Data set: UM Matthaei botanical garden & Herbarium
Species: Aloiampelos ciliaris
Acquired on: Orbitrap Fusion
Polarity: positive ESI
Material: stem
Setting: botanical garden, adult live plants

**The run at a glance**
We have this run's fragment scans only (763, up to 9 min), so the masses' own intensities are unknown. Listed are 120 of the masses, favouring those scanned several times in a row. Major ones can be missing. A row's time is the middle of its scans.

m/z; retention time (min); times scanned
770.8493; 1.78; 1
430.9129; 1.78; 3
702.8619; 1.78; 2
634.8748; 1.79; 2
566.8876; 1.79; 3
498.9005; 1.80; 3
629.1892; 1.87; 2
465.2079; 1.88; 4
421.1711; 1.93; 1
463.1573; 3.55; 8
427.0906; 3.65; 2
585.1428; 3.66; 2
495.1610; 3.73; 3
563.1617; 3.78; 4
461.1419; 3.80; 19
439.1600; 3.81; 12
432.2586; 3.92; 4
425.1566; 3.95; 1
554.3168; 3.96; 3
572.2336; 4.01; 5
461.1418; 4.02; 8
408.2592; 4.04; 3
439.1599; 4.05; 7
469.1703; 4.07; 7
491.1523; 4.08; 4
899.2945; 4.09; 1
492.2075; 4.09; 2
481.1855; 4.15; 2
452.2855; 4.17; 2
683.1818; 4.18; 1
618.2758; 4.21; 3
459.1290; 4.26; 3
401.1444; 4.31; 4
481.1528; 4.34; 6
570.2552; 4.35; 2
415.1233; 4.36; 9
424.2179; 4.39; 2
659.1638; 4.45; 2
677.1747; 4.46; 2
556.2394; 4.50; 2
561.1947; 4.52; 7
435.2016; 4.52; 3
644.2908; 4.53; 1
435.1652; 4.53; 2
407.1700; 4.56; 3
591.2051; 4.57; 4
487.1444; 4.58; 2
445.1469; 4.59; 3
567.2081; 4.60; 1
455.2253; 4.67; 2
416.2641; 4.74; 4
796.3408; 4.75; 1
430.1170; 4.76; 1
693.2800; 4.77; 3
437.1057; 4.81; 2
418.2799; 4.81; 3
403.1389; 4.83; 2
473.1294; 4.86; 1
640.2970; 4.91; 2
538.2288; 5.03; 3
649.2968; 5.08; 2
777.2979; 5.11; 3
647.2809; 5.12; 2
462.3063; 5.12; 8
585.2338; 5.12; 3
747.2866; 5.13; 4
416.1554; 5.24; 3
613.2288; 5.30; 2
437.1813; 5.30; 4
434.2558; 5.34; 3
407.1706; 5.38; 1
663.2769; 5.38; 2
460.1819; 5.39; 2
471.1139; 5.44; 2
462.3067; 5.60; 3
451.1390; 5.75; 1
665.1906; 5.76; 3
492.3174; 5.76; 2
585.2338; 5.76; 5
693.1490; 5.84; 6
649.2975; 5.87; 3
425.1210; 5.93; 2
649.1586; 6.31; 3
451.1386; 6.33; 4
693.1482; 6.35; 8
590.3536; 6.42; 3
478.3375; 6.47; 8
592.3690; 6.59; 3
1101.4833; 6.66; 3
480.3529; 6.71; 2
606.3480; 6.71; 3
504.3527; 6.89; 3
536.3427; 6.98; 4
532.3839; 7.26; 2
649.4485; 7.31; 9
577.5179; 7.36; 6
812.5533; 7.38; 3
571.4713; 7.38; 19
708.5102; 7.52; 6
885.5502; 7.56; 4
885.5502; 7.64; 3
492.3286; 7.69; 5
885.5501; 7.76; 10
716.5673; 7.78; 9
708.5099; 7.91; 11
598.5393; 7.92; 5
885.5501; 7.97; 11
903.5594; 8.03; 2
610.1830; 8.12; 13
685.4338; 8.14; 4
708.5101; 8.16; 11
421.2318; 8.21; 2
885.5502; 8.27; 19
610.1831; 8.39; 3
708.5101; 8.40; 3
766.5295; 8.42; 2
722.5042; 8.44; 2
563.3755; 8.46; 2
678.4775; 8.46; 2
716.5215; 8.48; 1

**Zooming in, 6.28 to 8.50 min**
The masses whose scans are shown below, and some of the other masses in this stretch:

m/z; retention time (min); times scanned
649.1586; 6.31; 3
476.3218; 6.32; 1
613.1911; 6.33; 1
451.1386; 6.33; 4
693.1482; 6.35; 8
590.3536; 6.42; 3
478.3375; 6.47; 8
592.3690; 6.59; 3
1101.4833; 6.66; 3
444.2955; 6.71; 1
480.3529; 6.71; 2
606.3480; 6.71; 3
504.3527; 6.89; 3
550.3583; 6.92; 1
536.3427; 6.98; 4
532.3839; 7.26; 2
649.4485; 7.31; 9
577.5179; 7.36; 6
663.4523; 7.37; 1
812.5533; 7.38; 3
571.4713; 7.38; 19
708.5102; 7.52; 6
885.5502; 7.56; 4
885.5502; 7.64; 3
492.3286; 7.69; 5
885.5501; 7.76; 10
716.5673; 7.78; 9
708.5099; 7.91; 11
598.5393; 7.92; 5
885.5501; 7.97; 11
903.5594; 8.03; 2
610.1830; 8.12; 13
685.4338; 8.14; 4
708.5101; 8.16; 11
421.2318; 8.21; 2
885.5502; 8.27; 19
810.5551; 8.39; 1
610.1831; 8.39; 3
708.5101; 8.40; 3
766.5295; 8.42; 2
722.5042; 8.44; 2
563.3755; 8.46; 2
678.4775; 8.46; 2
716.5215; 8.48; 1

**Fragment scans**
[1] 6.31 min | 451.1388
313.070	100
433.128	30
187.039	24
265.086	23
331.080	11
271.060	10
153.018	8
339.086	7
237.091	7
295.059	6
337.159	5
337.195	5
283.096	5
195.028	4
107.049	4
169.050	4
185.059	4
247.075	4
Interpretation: Composition C25H23O8+; not identified further. Estimated probability 0.97.
Peak formulas, by exact mass:
- m/z 433.128 C25H21O7+ (loss of H2O)
- m/z 339.086 C19H15O6+
- m/z 331.080 C17H15O7+
- m/z 313.070 C17H13O6+
- m/z 295.059 C17H11O5+
- m/z 283.096 C17H15O4+
- m/z 271.060 C15H11O5+
- m/z 265.086 C17H13O3+
- m/z 237.091 C16H13O2+
- m/z 195.028 C9H7O5+
- m/z 187.039 C11H7O3+
- m/z 153.018 C7H5O4+

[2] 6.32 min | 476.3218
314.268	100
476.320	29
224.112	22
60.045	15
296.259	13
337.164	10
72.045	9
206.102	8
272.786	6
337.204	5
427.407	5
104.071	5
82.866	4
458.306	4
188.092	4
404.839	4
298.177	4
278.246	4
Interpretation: Mass differences fit C6H10O5 to 314.268, C6H12O6 to 296.259. Tentative formulas, best first: C24H46NO8+, score 0.54. Assuming C24H46NO8+: fragment formulas: 314.268 C18H36NO3+, 296.259 C18H34NO2+, 224.112 C8H18NO6+, 206.102 C8H16NO5+. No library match.

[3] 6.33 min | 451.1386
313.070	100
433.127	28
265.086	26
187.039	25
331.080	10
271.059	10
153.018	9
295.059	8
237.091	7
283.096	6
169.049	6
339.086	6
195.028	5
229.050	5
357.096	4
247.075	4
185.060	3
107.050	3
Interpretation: Composition C25H23O8+; not identified further. Estimated probability 0.97.
Peak formulas, by exact mass:
- m/z 433.127 C25H21O7+ (loss of H2O)
- m/z 357.096 C19H17O7+ (loss of C6H6O)
- m/z 339.086 C19H15O6+
- m/z 331.080 C17H15O7+
- m/z 313.070 C17H13O6+
- m/z 283.096 C17H15O4+
- m/z 271.059 C15H11O5+
- m/z 265.086 C17H13O3+
- m/z 237.091 C16H13O2+
- m/z 229.050 C13H9O4+
- m/z 195.028 C9H7O5+
- m/z 187.039 C11H7O3+
- m/z 169.049 C8H9O4+
- m/z 153.018 C7H5O4+

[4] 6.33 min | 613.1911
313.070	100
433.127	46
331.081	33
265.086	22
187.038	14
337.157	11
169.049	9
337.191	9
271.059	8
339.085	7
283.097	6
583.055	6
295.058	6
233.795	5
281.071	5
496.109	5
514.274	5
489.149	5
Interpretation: Best ion formula, uncertain: C31H33O13+. This ion alone may not settle the call. Estimated probability 0.58.
Peak formulas, by exact mass:
- m/z 433.127 C25H21O7+
- m/z 339.085 C19H15O6+
- m/z 331.081 C17H15O7+
- m/z 313.070 C17H13O6+
- m/z 283.097 C17H15O4+
- m/z 271.059 C15H11O5+
- m/z 265.086 C17H13O3+
- m/z 187.038 C11H7O3+
- m/z 169.049 C8H9O4+

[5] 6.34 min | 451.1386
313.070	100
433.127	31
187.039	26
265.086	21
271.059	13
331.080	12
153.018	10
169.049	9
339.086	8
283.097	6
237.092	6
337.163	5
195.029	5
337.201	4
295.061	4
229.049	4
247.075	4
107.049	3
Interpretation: Composition C25H23O8+; not identified further. Estimated probability 0.97.
Peak formulas, by exact mass:
- m/z 433.127 C25H21O7+ (loss of H2O)
- m/z 339.086 C19H15O6+
- m/z 313.070 C17H13O6+
- m/z 283.097 C17H15O4+
- m/z 271.059 C15H11O5+
- m/z 265.086 C17H13O3+
- m/z 237.092 C16H13O2+
- m/z 195.029 C9H7O5+
- m/z 187.039 C11H7O3+
- m/z 169.049 C8H9O4+
- m/z 153.018 C7H5O4+

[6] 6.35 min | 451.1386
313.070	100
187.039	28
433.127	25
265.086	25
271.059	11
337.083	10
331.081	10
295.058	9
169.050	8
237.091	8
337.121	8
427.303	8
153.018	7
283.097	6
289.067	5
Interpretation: Composition C25H23O8+; not identified further. Estimated probability 0.97.
Peak formulas, by exact mass:
- m/z 433.127 C25H21O7+ (loss of H2O)
- m/z 331.081 C17H15O7+
- m/z 313.070 C17H13O6+
- m/z 283.097 C17H15O4+
- m/z 265.086 C17H13O3+
- m/z 237.091 C16H13O2+
- m/z 187.039 C11H7O3+
- m/z 169.050 C8H9O4+
- m/z 153.018 C7H5O4+

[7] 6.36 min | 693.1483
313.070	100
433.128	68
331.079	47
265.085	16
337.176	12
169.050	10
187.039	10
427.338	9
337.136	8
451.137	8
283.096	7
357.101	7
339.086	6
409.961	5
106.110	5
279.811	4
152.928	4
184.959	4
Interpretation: Best ion formula, uncertain: C31H33O16S+. Estimated probability 0.63.
Peak formulas, by exact mass:
- m/z 339.086 C19H15O6+
- m/z 331.079 C21H15O2S+
- m/z 283.096 C17H15O4+
- m/z 265.085 C17H13O3+
- m/z 187.039 C11H7O3+
- m/z 169.050 C8H9O4+

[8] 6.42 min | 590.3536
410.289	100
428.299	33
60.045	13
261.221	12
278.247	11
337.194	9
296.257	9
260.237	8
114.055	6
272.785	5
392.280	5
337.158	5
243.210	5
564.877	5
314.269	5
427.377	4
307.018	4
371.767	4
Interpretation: Best ion formula, uncertain: C29H52NO11+. This scan alone may not settle the call. Estimated probability 0.79.
Peak formulas, by exact mass:
- m/z 428.299 C23H42NO6+
- m/z 427.377 C26H51O4+
- m/z 410.289 C23H40NO5+
- m/z 392.280 C23H38NO4+
- m/z 314.269 C18H36NO3+
- m/z 296.257 C18H34NO2+
- m/z 261.221 C18H29O+
- m/z 260.237 C18H30N+
- m/z 243.210 C18H27+

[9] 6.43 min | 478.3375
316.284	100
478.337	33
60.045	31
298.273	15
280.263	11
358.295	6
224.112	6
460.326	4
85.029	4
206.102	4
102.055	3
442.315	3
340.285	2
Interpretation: Composition C24H48NO8+; not identified further. Estimated probability 0.96.
Peak formulas, by exact mass:
- m/z 478.337 precursor
- m/z 460.326 C24H46NO7+ (loss of H2O)
- m/z 358.295 C20H40NO4+
- m/z 316.284 C18H38NO3+
- m/z 298.273 C18H36NO2+
- m/z 280.263 C18H34NO+
- m/z 224.112 C8H18NO6+
- m/z 60.045 C2H6NO+

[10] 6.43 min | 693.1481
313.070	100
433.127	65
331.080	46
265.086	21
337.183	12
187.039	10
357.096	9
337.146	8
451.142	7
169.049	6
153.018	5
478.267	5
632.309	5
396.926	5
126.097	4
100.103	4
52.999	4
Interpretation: Best ion formula, uncertain: C31H33O16S+. Estimated probability 0.63.
Peak formulas, by exact mass:
- m/z 451.142 C22H27O8S+
- m/z 337.146 C18H25O4S+
- m/z 313.070 C17H13O6+
- m/z 265.086 C17H13O3+
- m/z 187.039 C11H7O3+
- m/z 169.049 C8H9O4+
- m/z 153.018 C7H5O4+

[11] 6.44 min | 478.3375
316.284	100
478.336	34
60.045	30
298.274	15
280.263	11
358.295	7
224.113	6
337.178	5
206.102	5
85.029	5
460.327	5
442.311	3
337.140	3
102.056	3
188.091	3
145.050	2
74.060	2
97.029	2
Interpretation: Composition C24H48NO8+; not identified further. Estimated probability 0.96. Likely class: Sphingolipids.
Peak formulas, by exact mass:
- m/z 478.336 precursor
- m/z 460.327 C24H46NO7+ (loss of H2O)
- m/z 358.295 C20H40NO4+
- m/z 316.284 C18H38NO3+
- m/z 298.274 C18H36NO2+
- m/z 280.263 C18H34NO+
- m/z 224.113 C8H18NO6+
- m/z 206.102 C8H16NO5+
- m/z 85.029 C4H5O2+
- m/z 60.045 C2H6NO+

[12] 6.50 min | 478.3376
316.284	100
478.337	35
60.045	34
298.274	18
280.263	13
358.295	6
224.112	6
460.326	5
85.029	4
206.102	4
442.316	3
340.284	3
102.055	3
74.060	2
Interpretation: Composition C24H48NO8+; not identified further. Estimated probability 0.96.
Peak formulas, by exact mass:
- m/z 478.337 precursor
- m/z 460.326 C24H46NO7+ (loss of H2O)
- m/z 358.295 C20H40NO4+
- m/z 316.284 C18H38NO3+
- m/z 298.274 C18H36NO2+
- m/z 280.263 C18H34NO+
- m/z 224.112 C8H18NO6+
- m/z 85.029 C4H5O2+
- m/z 60.045 C2H6NO+

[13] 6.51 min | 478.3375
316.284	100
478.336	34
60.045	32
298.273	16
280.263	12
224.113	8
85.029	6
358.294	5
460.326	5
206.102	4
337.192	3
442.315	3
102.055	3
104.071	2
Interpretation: Composition C24H48NO8+; not identified further. Estimated probability 0.96.
Peak formulas, by exact mass:
- m/z 478.336 precursor
- m/z 460.326 C24H46NO7+ (loss of H2O)
- m/z 358.294 C20H40NO4+
- m/z 316.284 C18H38NO3+
- m/z 298.273 C18H36NO2+
- m/z 280.263 C18H34NO+
- m/z 224.113 C8H18NO6+
- m/z 85.029 C4H5O2+
- m/z 60.045 C2H6NO+

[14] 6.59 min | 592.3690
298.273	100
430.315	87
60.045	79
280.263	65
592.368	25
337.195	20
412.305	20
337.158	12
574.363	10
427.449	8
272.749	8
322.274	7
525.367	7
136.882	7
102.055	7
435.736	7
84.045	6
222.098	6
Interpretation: Mass differences fit C6H10O5 to 430.315, C6H12O6 to 412.305. Fragments with one fitting formula: 102.055 C4H8NO2+, 84.045 C4H6NO+, 60.045 C2H6NO+. Formula: undetermined. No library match.

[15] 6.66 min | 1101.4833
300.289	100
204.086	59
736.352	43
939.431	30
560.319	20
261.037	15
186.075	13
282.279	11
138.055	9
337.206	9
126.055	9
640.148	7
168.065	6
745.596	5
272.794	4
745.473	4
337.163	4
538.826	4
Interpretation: Best ion formula, uncertain: C51H82KO23+. This ion alone may not settle the call. Much of the strong signal is not assigned to this ion.

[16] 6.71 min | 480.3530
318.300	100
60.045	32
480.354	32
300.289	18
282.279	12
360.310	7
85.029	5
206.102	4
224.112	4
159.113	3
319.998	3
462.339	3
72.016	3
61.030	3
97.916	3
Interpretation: Composition C24H50NO8+; not identified further. Estimated probability 1.00.
Peak formulas, by exact mass:
- m/z 480.354 precursor
- m/z 360.310 C20H42NO4+
- m/z 318.300 C18H40NO3+
- m/z 300.289 C18H38NO2+
- m/z 282.279 C18H36NO+
- m/z 206.102 C8H16NO5+
- m/z 85.029 C4H5O2+
- m/z 60.045 C2H6NO+

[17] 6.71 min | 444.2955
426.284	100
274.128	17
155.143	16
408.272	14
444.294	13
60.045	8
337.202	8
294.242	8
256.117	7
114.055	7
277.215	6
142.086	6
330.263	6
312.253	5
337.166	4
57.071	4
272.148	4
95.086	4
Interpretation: Best ion formula, uncertain: C23H42NO7+. Estimated probability 0.81.
Peak formulas, by exact mass:
- m/z 444.294 precursor
- m/z 426.284 C23H40NO6+ (loss of H2O)
- m/z 330.263 C18H36NO4+
- m/z 312.253 C18H34NO3+
- m/z 294.242 C18H32NO2+
- m/z 277.215 C18H29O2+
- m/z 274.128 C12H20NO6+
- m/z 256.117 C12H18NO5+
- m/z 155.143 C10H19O+
- m/z 142.086 C7H12NO2+
- m/z 114.055 C5H8NO2+
- m/z 60.045 C2H6NO+

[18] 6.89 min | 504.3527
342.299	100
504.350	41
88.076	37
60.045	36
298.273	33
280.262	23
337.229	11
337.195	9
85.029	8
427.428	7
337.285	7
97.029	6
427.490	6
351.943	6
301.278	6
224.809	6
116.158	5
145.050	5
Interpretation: Probably HexCer 20:1;O2, C26H49NO8, as [M+H]+. This scan alone may not settle the call. Estimated probability 0.70.
Peak formulas, by exact mass:
- m/z 504.350 precursor
- m/z 342.299 C20H40NO3+
- m/z 298.273 C18H36NO2+
- m/z 280.262 C18H34NO+
- m/z 145.050 C6H9O4+
- m/z 97.029 C5H5O2+
- m/z 88.076 C4H10NO+
- m/z 85.029 C4H5O2+
- m/z 60.045 C2H6NO+

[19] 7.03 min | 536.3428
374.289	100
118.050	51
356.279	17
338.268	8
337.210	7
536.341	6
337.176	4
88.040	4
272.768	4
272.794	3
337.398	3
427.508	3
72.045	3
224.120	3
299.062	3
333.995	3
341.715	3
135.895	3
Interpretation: Ion C26H50NO10+, likely [M+H]+ of C26H49NO10; structure open. Estimated probability 0.84.
Peak formulas, by exact mass:
- m/z 536.341 precursor
- m/z 374.289 C20H40NO5+
- m/z 356.279 C20H38NO4+
- m/z 338.268 C20H36NO3+
- m/z 118.050 C4H8NO3+

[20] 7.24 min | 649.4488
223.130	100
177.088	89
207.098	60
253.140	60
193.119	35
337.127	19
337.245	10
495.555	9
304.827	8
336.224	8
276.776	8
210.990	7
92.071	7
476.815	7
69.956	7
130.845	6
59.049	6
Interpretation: Fragments with one fitting formula: 92.071 C3H10NO2+, 59.049 C3H7O+. Formula: undetermined. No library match.

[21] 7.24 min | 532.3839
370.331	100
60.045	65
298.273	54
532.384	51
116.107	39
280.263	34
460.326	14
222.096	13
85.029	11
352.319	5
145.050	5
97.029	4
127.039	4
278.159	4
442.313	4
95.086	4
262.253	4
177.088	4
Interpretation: Best ion formula, uncertain: C28H54NO8+. Estimated probability 0.81.
Peak formulas, by exact mass:
- m/z 532.384 precursor
- m/z 460.326 C24H46NO7+ (loss of C4H8O)
- m/z 370.331 C22H44NO3+
- m/z 298.273 C18H36NO2+
- m/z 280.263 C18H34NO+
- m/z 278.159 C12H24NO6+
- m/z 222.096 C8H16NO6+
- m/z 145.050 C6H9O4+
- m/z 127.039 C6H7O3+
- m/z 116.107 C6H14NO+
- m/z 97.029 C5H5O2+
- m/z 85.029 C4H5O2+
- m/z 60.045 C2H6NO+

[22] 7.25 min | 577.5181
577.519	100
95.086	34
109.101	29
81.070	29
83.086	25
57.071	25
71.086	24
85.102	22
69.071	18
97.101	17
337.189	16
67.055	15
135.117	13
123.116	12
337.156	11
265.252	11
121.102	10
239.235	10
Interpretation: Composition C37H69O4+; not identified further. Estimated probability 1.00. Likely class: Glycerolipids.
Peak formulas, by exact mass:
- m/z 577.519 precursor
- m/z 265.252 C18H33O+
- m/z 135.117 C10H15+
- m/z 123.116 C9H15+
- m/z 121.102 C9H13+
- m/z 109.101 C8H13+
- m/z 97.101 C7H13+
- m/z 95.086 C7H11+
- m/z 85.102 C6H13+
- m/z 83.086 C6H11+
- m/z 81.070 C6H9+
- m/z 71.086 C5H11+
- m/z 69.071 C5H9+
- m/z 67.055 C5H7+
- m/z 57.071 C4H9+

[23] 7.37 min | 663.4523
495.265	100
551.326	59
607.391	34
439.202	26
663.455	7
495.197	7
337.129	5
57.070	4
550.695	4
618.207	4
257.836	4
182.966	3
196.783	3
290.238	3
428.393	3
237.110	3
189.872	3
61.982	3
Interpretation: [M+H]+ of C42H63O4P, probably Tris(2,4-di-tert-butylphenyl)phosphate, CC(C)(C)c1ccc(OP(=O)(Oc2ccc(C(C)(C)C)cc2C(C)(C)C)Oc2ccc(C(C)(C)C)cc2C(C)(C)C)c(C(C)(C)C)c1. Estimated probability 0.78. Likely class: Organic phosphoric acids and derivatives.
Peak formulas, by exact mass:
- m/z 663.455 precursor
- m/z 607.391 C38H56O4P+ (loss of C4H8)
- m/z 551.326 C34H48O4P+
- m/z 495.265 C30H40O4P+
- m/z 439.202 C26H32O4P+
- m/z 57.070 C4H9+ (piece *C(C)(C)C)
Candidates for C42H63O4P [M+H]+, with the chance of each:
- Tris(2,4-di-tert-butylphenyl)phosphate, CC(C)(C)c1ccc(OP(=O)(Oc2ccc(C(C)(C)C)cc2C(C)(C)C)Oc2ccc(C(C)(C)C)cc2C(C)(C)C)c(C(C)(C)C)c1, p=0.78
- tris(3,5-ditert-butylphenyl) phosphate, CC(C)(C)c1cc(OP(=O)(Oc2cc(C(C)(C)C)cc(C(C)(C)C)c2)Oc2cc(C(C)(C)C)cc(C(C)(C)C)c2)cc(C(C)(C)C)c1, p=0.04
- none of these, p=0.18

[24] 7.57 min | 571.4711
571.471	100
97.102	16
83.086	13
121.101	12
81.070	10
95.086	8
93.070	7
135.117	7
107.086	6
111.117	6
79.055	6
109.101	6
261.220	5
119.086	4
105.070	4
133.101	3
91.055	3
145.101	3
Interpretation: Best ion formula, uncertain: C37H63O4+.
Peak formulas, by exact mass:
- m/z 571.471 precursor
- m/z 145.101 C11H13+
- m/z 135.117 C10H15+
- m/z 133.101 C10H13+
- m/z 121.101 C9H13+
- m/z 119.086 C9H11+
- m/z 111.117 C8H15+
- m/z 109.101 C8H13+
- m/z 107.086 C8H11+
- m/z 105.070 C8H9+
- m/z 97.102 C7H13+
- m/z 95.086 C7H11+
- m/z 93.070 C7H9+
- m/z 91.055 C7H7+
- m/z 83.086 C6H11+
- m/z 81.070 C6H9+
- m/z 79.055 C6H7+

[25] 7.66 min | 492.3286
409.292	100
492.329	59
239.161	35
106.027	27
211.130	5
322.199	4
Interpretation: Tentative formulas, best first: C26H47NNaO6+, score 0.10. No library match.

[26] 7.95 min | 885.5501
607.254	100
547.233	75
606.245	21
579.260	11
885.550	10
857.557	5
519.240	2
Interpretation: Tentatively Pheophytin-b, C=Cc1c(C)c2cc3nc(c4c5[nH]c(cc6nc(cc1[nH]2)C(C=O)=C6CC)c(C)c5C(=O)C4C(=O)OC)C(CCC(=O)OCC=C(C)CCCC(C)CCCC(C)CCCC(C)C)C3C or a related isomer (C55H72N4O6, [M+H]+). Estimated probability 0.67.
Peak formulas, by exact mass:
- m/z 885.550 precursor
- m/z 857.557 C54H73N4O5+ (loss of CO)
- m/z 607.254 C35H35N4O6+
- m/z 606.245 C35H34N4O6+•
- m/z 579.260 C34H35N4O5+
- m/z 547.233 C33H31N4O4+

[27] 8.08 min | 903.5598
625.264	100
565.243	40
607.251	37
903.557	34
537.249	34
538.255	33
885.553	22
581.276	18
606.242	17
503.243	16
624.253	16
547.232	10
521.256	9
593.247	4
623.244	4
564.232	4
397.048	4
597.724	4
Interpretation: Tentatively C=Cc1c(C)c2cc3nc(c4c5nc(cc6[nH]c(cc1[nH]2)c(C)c6CC)C(C)=C5C(=O)OC4(O)C(=O)OC)C(CCC(=O)OCC=C(C)CCCC(C)CCCC(C)CCCC(C)C)C3C or a related isomer (C55H74N4O7, [M+H]+). Estimated probability 0.62. Likely class: Tetrapyrroles and derivatives.
Peak formulas, by exact mass:
- m/z 903.557 precursor
- m/z 885.553 C55H73N4O6+ (loss of H2O)
- m/z 625.264 C35H37N4O7+
- m/z 581.276 C34H37N4O5+
- m/z 565.243 C33H33N4O5+
- m/z 538.255 C29H36N3O7+
- m/z 537.249 C32H33N4O4+

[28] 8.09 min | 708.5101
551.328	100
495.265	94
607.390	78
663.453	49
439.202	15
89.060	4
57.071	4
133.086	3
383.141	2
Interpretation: Mass differences fit C2H7N to 663.453. Tentative formulas, best first: C46H66N3O3+, score 0.08. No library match.

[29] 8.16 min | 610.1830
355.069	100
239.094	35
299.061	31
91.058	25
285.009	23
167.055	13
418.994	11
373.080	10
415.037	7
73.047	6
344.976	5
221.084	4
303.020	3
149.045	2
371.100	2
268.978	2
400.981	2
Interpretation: Reads as siloxane background ion. Estimated probability 0.95.

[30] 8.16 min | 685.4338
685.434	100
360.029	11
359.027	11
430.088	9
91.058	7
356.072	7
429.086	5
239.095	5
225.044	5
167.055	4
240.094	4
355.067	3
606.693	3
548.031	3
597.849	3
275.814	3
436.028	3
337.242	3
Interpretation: Composition C42H63NaO4P+; not identified further. This ion alone may not settle the call.

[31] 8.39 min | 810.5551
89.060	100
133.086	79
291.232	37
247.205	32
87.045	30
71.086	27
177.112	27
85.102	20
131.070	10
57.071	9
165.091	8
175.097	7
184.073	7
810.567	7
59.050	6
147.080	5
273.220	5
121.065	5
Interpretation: Tentatively CCCCCCCCCc1ccc(OCCOCCOCCOCCOCCOCCOCCOCCOCCOCCOCCOCCOCCO)cc1 or a related isomer (C41H76O14, [M+NH4]+). Estimated probability 0.52.
Peak formulas, by exact mass:
- m/z 810.567 precursor
- m/z 291.232 C19H31O2+
- m/z 273.220 C19H29O+
- m/z 247.205 C17H27O+
- m/z 177.112 C8H17O4+
- m/z 175.097 C8H15O4+
- m/z 165.091 C10H13O2+
- m/z 147.080 C10H11O+
- m/z 133.086 C6H13O3+
- m/z 131.070 C6H11O3+
- m/z 121.065 C8H9O+
- m/z 89.060 C4H9O2+
- m/z 87.045 C4H7O2+
- m/z 85.102 C6H13+
- m/z 71.086 C5H11+
- m/z 59.050 C3H7O+
- m/z 57.071 C4H9+
Candidates for C41H76O14 [M+NH4]+, with the chance of each:
- CCCCCCCCCc1ccc(OCCOCCOCCOCCOCCOCCOCCOCCOCCOCCOCCOCCOCCO)cc1, p=0.23
- CCCCCCC(C)(C)c1ccc(OCCOCCOCCOCCOCCOCCOCCOCCOCCOCCOCCOCCOCCO)cc1, p=0.05
- CCC(C)CCC(CC)c1ccc(OCCOCCOCCOCCOCCOCCOCCOCCOCCOCCOCCOCCOCCO)cc1, p=0.05
- CCCCCC(C)(CC)c1ccc(OCCOCCOCCOCCOCCOCCOCCOCCOCCOCCOCCOCCOCCO)cc1, p=0.03
- none of these, p=0.64

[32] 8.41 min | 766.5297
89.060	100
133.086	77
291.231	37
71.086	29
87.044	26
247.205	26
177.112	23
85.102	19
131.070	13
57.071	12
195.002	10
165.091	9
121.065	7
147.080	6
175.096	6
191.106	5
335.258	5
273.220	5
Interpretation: Tentatively CCCCCCCCCc1ccc(OCCOCCOCCOCCOCCOCCOCCOCCOCCOCCOCCOCCO)cc1 or a related isomer (C39H72O13, [M+NH4]+). Estimated probability 0.52.
Peak formulas, by exact mass:
- m/z 335.258 C21H35O3+
- m/z 291.231 C19H31O2+
- m/z 273.220 C19H29O+
- m/z 247.205 C17H27O+
- m/z 191.106 C12H15O2+
- m/z 177.112 C8H17O4+
- m/z 175.096 C8H15O4+
- m/z 165.091 C10H13O2+
- m/z 147.080 C10H11O+
- m/z 133.086 C6H13O3+
- m/z 131.070 C6H11O3+
- m/z 121.065 C8H9O+
- m/z 89.060 C4H9O2+
- m/z 87.044 C4H7O2+
- m/z 85.102 C6H13+
- m/z 71.086 C5H11+
- m/z 57.071 C4H9+
Candidates for C39H72O13 [M+NH4]+, with the chance of each:
- CCCCCCCCCc1ccc(OCCOCCOCCOCCOCCOCCOCCOCCOCCOCCOCCOCCO)cc1, p=0.33
- CCCCCCC(C)(C)c1ccc(OCCOCCOCCOCCOCCOCCOCCOCCOCCOCCOCCOCCO)cc1, p=0.04
- none of these, p=0.63

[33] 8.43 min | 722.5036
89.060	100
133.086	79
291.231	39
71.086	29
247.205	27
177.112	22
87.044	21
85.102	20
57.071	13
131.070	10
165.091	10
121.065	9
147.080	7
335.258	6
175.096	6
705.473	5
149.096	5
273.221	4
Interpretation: Tentatively CCCCCCCCCc1ccc(OCCOCCOCCOCCOCCOCCOCCOCCOCCOCCOCCO)cc1 or a related isomer (C37H68O12, [M+NH4]+). Estimated probability 0.53.
Peak formulas, by exact mass:
- m/z 335.258 C21H35O3+
- m/z 291.231 C19H31O2+
- m/z 273.221 C19H29O+
- m/z 247.205 C17H27O+
- m/z 177.112 C8H17O4+
- m/z 175.096 C8H15O4+
- m/z 165.091 C10H13O2+
- m/z 149.096 C10H13O+
- m/z 147.080 C10H11O+
- m/z 133.086 C6H13O3+
- m/z 131.070 C6H11O3+
- m/z 121.065 C8H9O+
- m/z 89.060 C4H9O2+
- m/z 87.044 C4H7O2+
- m/z 85.102 C6H13+
- m/z 71.086 C5H11+
- m/z 57.071 C4H9+
Candidates for C37H68O12 [M+NH4]+, with the chance of each:
- CCCCCCCCCc1ccc(OCCOCCOCCOCCOCCOCCOCCOCCOCCOCCOCCO)cc1, p=0.37
- CCCCCCC(C)(C)c1ccc(OCCOCCOCCOCCOCCOCCOCCOCCOCCOCCOCCO)cc1, p=0.11
- CCC(C)CCC(CC)c1ccc(OCCOCCOCCOCCOCCOCCOCCOCCOCCOCCOCCO)cc1, p=0.06
- none of these, p=0.46

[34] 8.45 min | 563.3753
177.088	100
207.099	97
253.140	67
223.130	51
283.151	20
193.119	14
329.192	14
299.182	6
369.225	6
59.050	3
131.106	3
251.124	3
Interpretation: Tentative formulas, best first: C27H56NaO10+, score 0.10. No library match.

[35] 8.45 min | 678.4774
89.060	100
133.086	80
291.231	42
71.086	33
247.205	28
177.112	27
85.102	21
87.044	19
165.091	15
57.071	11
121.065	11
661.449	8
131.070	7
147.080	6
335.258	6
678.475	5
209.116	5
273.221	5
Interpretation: Tentatively CCCCCCCCCc1ccc(OCCOCCOCCOCCOCCOCCOCCOCCOCCOCCO)cc1 or a related isomer (C35H64O11, [M+NH4]+). Estimated probability 0.52. Likely class: Phenol ethers.
Peak formulas, by exact mass:
- m/z 678.475 precursor
- m/z 335.258 C21H35O3+
- m/z 291.231 C19H31O2+
- m/z 273.221 C19H29O+
- m/z 247.205 C17H27O+
- m/z 177.112 C8H17O4+
- m/z 165.091 C10H13O2+
- m/z 147.080 C10H11O+
- m/z 133.086 C6H13O3+
- m/z 131.070 C6H11O3+
- m/z 121.065 C8H9O+
- m/z 89.060 C4H9O2+
- m/z 87.044 C4H7O2+
- m/z 85.102 C6H13+
- m/z 71.086 C5H11+
- m/z 57.071 C4H9+
Candidates for C35H64O11 [M+NH4]+, with the chance of each:
- CCCCCCCCCc1ccc(OCCOCCOCCOCCOCCOCCOCCOCCOCCOCCO)cc1, p=0.18
- CCCCCCC(C)(C)c1ccc(OCCOCCOCCOCCOCCOCCOCCOCCOCCOCCO)cc1, p=0.14
- CC(C)CC(C)CC(C)c1ccc(OCCOCCOCCOCCOCCOCCOCCOCCOCCOCCO)cc1, p=0.06
- none of these, p=0.62

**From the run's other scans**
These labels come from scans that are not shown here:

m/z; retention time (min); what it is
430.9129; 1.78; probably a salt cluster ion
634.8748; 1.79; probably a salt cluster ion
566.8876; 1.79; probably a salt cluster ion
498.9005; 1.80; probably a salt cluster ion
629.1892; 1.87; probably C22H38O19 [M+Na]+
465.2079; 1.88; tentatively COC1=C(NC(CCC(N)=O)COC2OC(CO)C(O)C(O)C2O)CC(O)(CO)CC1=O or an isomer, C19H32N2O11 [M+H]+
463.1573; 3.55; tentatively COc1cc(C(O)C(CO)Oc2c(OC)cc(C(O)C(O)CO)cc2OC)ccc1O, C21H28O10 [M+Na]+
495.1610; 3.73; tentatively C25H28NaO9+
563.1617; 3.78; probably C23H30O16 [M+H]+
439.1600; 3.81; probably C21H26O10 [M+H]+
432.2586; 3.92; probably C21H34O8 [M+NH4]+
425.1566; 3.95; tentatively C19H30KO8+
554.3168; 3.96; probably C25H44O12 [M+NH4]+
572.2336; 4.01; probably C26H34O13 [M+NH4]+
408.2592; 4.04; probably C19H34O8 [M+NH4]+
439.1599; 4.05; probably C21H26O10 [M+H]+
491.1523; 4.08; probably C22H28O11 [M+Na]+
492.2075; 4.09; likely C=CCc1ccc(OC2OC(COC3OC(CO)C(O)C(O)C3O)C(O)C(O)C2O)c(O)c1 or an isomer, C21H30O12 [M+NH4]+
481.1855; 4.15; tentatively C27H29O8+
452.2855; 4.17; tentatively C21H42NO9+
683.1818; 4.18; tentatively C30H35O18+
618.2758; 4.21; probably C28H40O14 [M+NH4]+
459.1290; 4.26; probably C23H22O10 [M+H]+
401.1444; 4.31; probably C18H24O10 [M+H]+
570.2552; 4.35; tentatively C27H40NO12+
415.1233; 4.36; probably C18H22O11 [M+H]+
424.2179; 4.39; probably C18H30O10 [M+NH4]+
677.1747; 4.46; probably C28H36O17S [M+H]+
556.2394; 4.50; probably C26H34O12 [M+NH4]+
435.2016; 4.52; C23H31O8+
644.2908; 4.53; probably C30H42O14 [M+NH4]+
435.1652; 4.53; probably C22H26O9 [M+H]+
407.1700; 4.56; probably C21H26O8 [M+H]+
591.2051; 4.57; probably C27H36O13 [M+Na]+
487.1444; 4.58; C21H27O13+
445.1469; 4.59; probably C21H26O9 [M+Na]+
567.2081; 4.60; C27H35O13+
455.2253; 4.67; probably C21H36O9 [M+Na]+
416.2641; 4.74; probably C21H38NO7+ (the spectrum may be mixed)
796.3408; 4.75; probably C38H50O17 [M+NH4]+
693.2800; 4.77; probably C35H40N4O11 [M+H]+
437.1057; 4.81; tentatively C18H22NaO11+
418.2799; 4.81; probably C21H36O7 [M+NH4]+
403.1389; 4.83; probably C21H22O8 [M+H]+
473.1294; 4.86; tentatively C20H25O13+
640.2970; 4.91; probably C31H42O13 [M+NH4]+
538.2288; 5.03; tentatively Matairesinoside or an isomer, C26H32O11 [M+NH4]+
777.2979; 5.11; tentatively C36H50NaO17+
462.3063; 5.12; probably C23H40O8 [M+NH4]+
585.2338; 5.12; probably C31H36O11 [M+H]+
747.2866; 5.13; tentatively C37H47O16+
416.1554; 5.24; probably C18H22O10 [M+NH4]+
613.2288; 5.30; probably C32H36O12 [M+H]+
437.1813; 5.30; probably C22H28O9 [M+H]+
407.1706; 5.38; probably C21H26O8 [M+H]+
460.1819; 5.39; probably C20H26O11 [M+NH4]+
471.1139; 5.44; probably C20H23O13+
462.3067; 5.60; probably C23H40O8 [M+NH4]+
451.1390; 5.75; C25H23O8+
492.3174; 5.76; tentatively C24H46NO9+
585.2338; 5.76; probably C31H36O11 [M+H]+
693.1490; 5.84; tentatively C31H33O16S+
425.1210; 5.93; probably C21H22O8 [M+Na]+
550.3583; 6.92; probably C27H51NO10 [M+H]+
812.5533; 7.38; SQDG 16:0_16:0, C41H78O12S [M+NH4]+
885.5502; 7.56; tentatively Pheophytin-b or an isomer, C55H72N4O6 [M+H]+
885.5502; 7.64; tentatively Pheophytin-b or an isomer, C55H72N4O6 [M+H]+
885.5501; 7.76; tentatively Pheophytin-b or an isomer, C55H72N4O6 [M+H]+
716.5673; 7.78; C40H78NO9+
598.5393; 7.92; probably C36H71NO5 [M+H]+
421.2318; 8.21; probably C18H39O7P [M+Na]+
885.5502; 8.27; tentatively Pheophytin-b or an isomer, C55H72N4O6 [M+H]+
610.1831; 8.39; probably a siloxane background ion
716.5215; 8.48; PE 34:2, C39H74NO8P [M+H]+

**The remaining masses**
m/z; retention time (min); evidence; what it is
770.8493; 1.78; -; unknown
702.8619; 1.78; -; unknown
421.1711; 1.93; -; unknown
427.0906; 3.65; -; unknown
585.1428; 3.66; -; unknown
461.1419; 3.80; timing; probably [M+Na]+ of the molecule that gives 439.1600 (C21H26O10)
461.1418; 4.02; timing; probably [M+Na]+ of the molecule that gives 439.1599 (C21H26O10)
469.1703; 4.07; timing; probably [M+H]+ of the molecule that gives 491.1523 (C22H28O11)
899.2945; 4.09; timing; probably [2M+Na]+ of the molecule that gives 439.1599 (C21H26O10)
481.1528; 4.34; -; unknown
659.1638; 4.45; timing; probably [M+H-H2O]+ of the molecule that gives 677.1747 (C28H36O17S)
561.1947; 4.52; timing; probably [M+Na]+ of the molecule that gives 556.2394 (C26H34O12)
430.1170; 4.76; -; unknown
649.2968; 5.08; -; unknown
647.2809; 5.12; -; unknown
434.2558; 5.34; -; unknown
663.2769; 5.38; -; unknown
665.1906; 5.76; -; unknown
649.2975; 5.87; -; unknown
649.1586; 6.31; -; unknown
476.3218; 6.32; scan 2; unknown
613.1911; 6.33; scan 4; tentatively C31H33O13+
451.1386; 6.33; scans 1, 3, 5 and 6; C25H23O8+
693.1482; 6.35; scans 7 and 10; tentatively C31H33O16S+
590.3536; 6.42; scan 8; tentatively C29H52NO11+
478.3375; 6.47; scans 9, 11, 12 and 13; C24H48NO8+
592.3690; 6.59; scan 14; unknown
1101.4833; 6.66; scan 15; tentatively C51H82KO23+ (the spectrum may be mixed)
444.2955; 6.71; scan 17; tentatively C23H42NO7+
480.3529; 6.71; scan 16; C24H50NO8+
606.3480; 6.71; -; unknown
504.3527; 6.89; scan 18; likely HexCer 20:1;O2, C26H49NO8 [M+H]+
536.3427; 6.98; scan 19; probably C26H49NO10 [M+H]+
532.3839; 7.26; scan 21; tentatively C28H54NO8+
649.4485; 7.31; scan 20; unknown
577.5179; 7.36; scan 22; C37H69O4+
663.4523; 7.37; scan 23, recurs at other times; likely Tris(2,4-di-tert-butylphenyl)phosphate, C42H63O4P [M+H]+, usually a lab contaminant (perhaps background, or a peak's tail)
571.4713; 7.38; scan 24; tentatively C37H63O4+
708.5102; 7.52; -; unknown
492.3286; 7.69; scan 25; unknown
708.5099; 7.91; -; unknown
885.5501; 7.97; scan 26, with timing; tentatively Pheophytin-b or an isomer, C55H72N4O6 [M+H]+, though it may just be [M+H-H2O]+ of the molecule that gives 903.5594 (C55H74N4O7)
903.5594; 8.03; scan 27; tentatively C=Cc1c(C)c2cc3nc(c4c5nc(cc6[nH]c(cc1[nH]2)c(C)c6CC)C(C)=C5C(=O)OC4(O)C(=O)OC)C(CCC(=O)OCC=C(C)CCCC(C)CCCC(C)CCCC(C)C)C3C or an isomer, C55H74N4O7 [M+H]+
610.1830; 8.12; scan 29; probably a siloxane background ion
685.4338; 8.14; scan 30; probably C42H63NaO4P+
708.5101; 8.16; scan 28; unknown
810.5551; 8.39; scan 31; tentatively CCCCCCCCCc1ccc(OCCOCCOCCOCCOCCOCCOCCOCCOCCOCCOCCOCCOCCO)cc1 or an isomer, C41H76O14 [M+NH4]+, usually a lab contaminant
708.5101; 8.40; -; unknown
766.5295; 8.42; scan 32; tentatively CCCCCCCCCc1ccc(OCCOCCOCCOCCOCCOCCOCCOCCOCCOCCOCCOCCO)cc1 or an isomer, C39H72O13 [M+NH4]+, usually a lab contaminant
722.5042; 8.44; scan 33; tentatively CCCCCCCCCc1ccc(OCCOCCOCCOCCOCCOCCOCCOCCOCCOCCOCCO)cc1 or an isomer, C37H68O12 [M+NH4]+, usually a lab contaminant
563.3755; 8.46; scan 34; unknown
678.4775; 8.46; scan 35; tentatively CCCCCCCCCc1ccc(OCCOCCOCCOCCOCCOCCOCCOCCOCCOCCO)cc1 or an isomer, C35H64O11 [M+NH4]+, usually a lab contaminant

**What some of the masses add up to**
- At 3.81 min, 2 masses probably come from one molecule, C21H26O10: 439.1600 [M+H]+ and 461.1419 [M+Na]+.
- At 4.05 min, 3 masses probably come from one molecule, C21H26O10: 439.1599 [M+H]+, 461.1418 [M+Na]+ and 899.2945 [2M+Na]+.
- At 4.08 min, 2 masses probably come from one molecule, C22H28O11: 491.1523 [M+Na]+ and 469.1703 [M+H]+.
- At 4.46 min, 2 masses probably come from one molecule, C28H36O17S: 677.1747 [M+H]+ and 659.1638 [M+H-H2O]+.
- At 4.50 min, 2 masses probably come from one molecule, C26H34O12: 556.2394 [M+NH4]+ and 561.1947 [M+Na]+.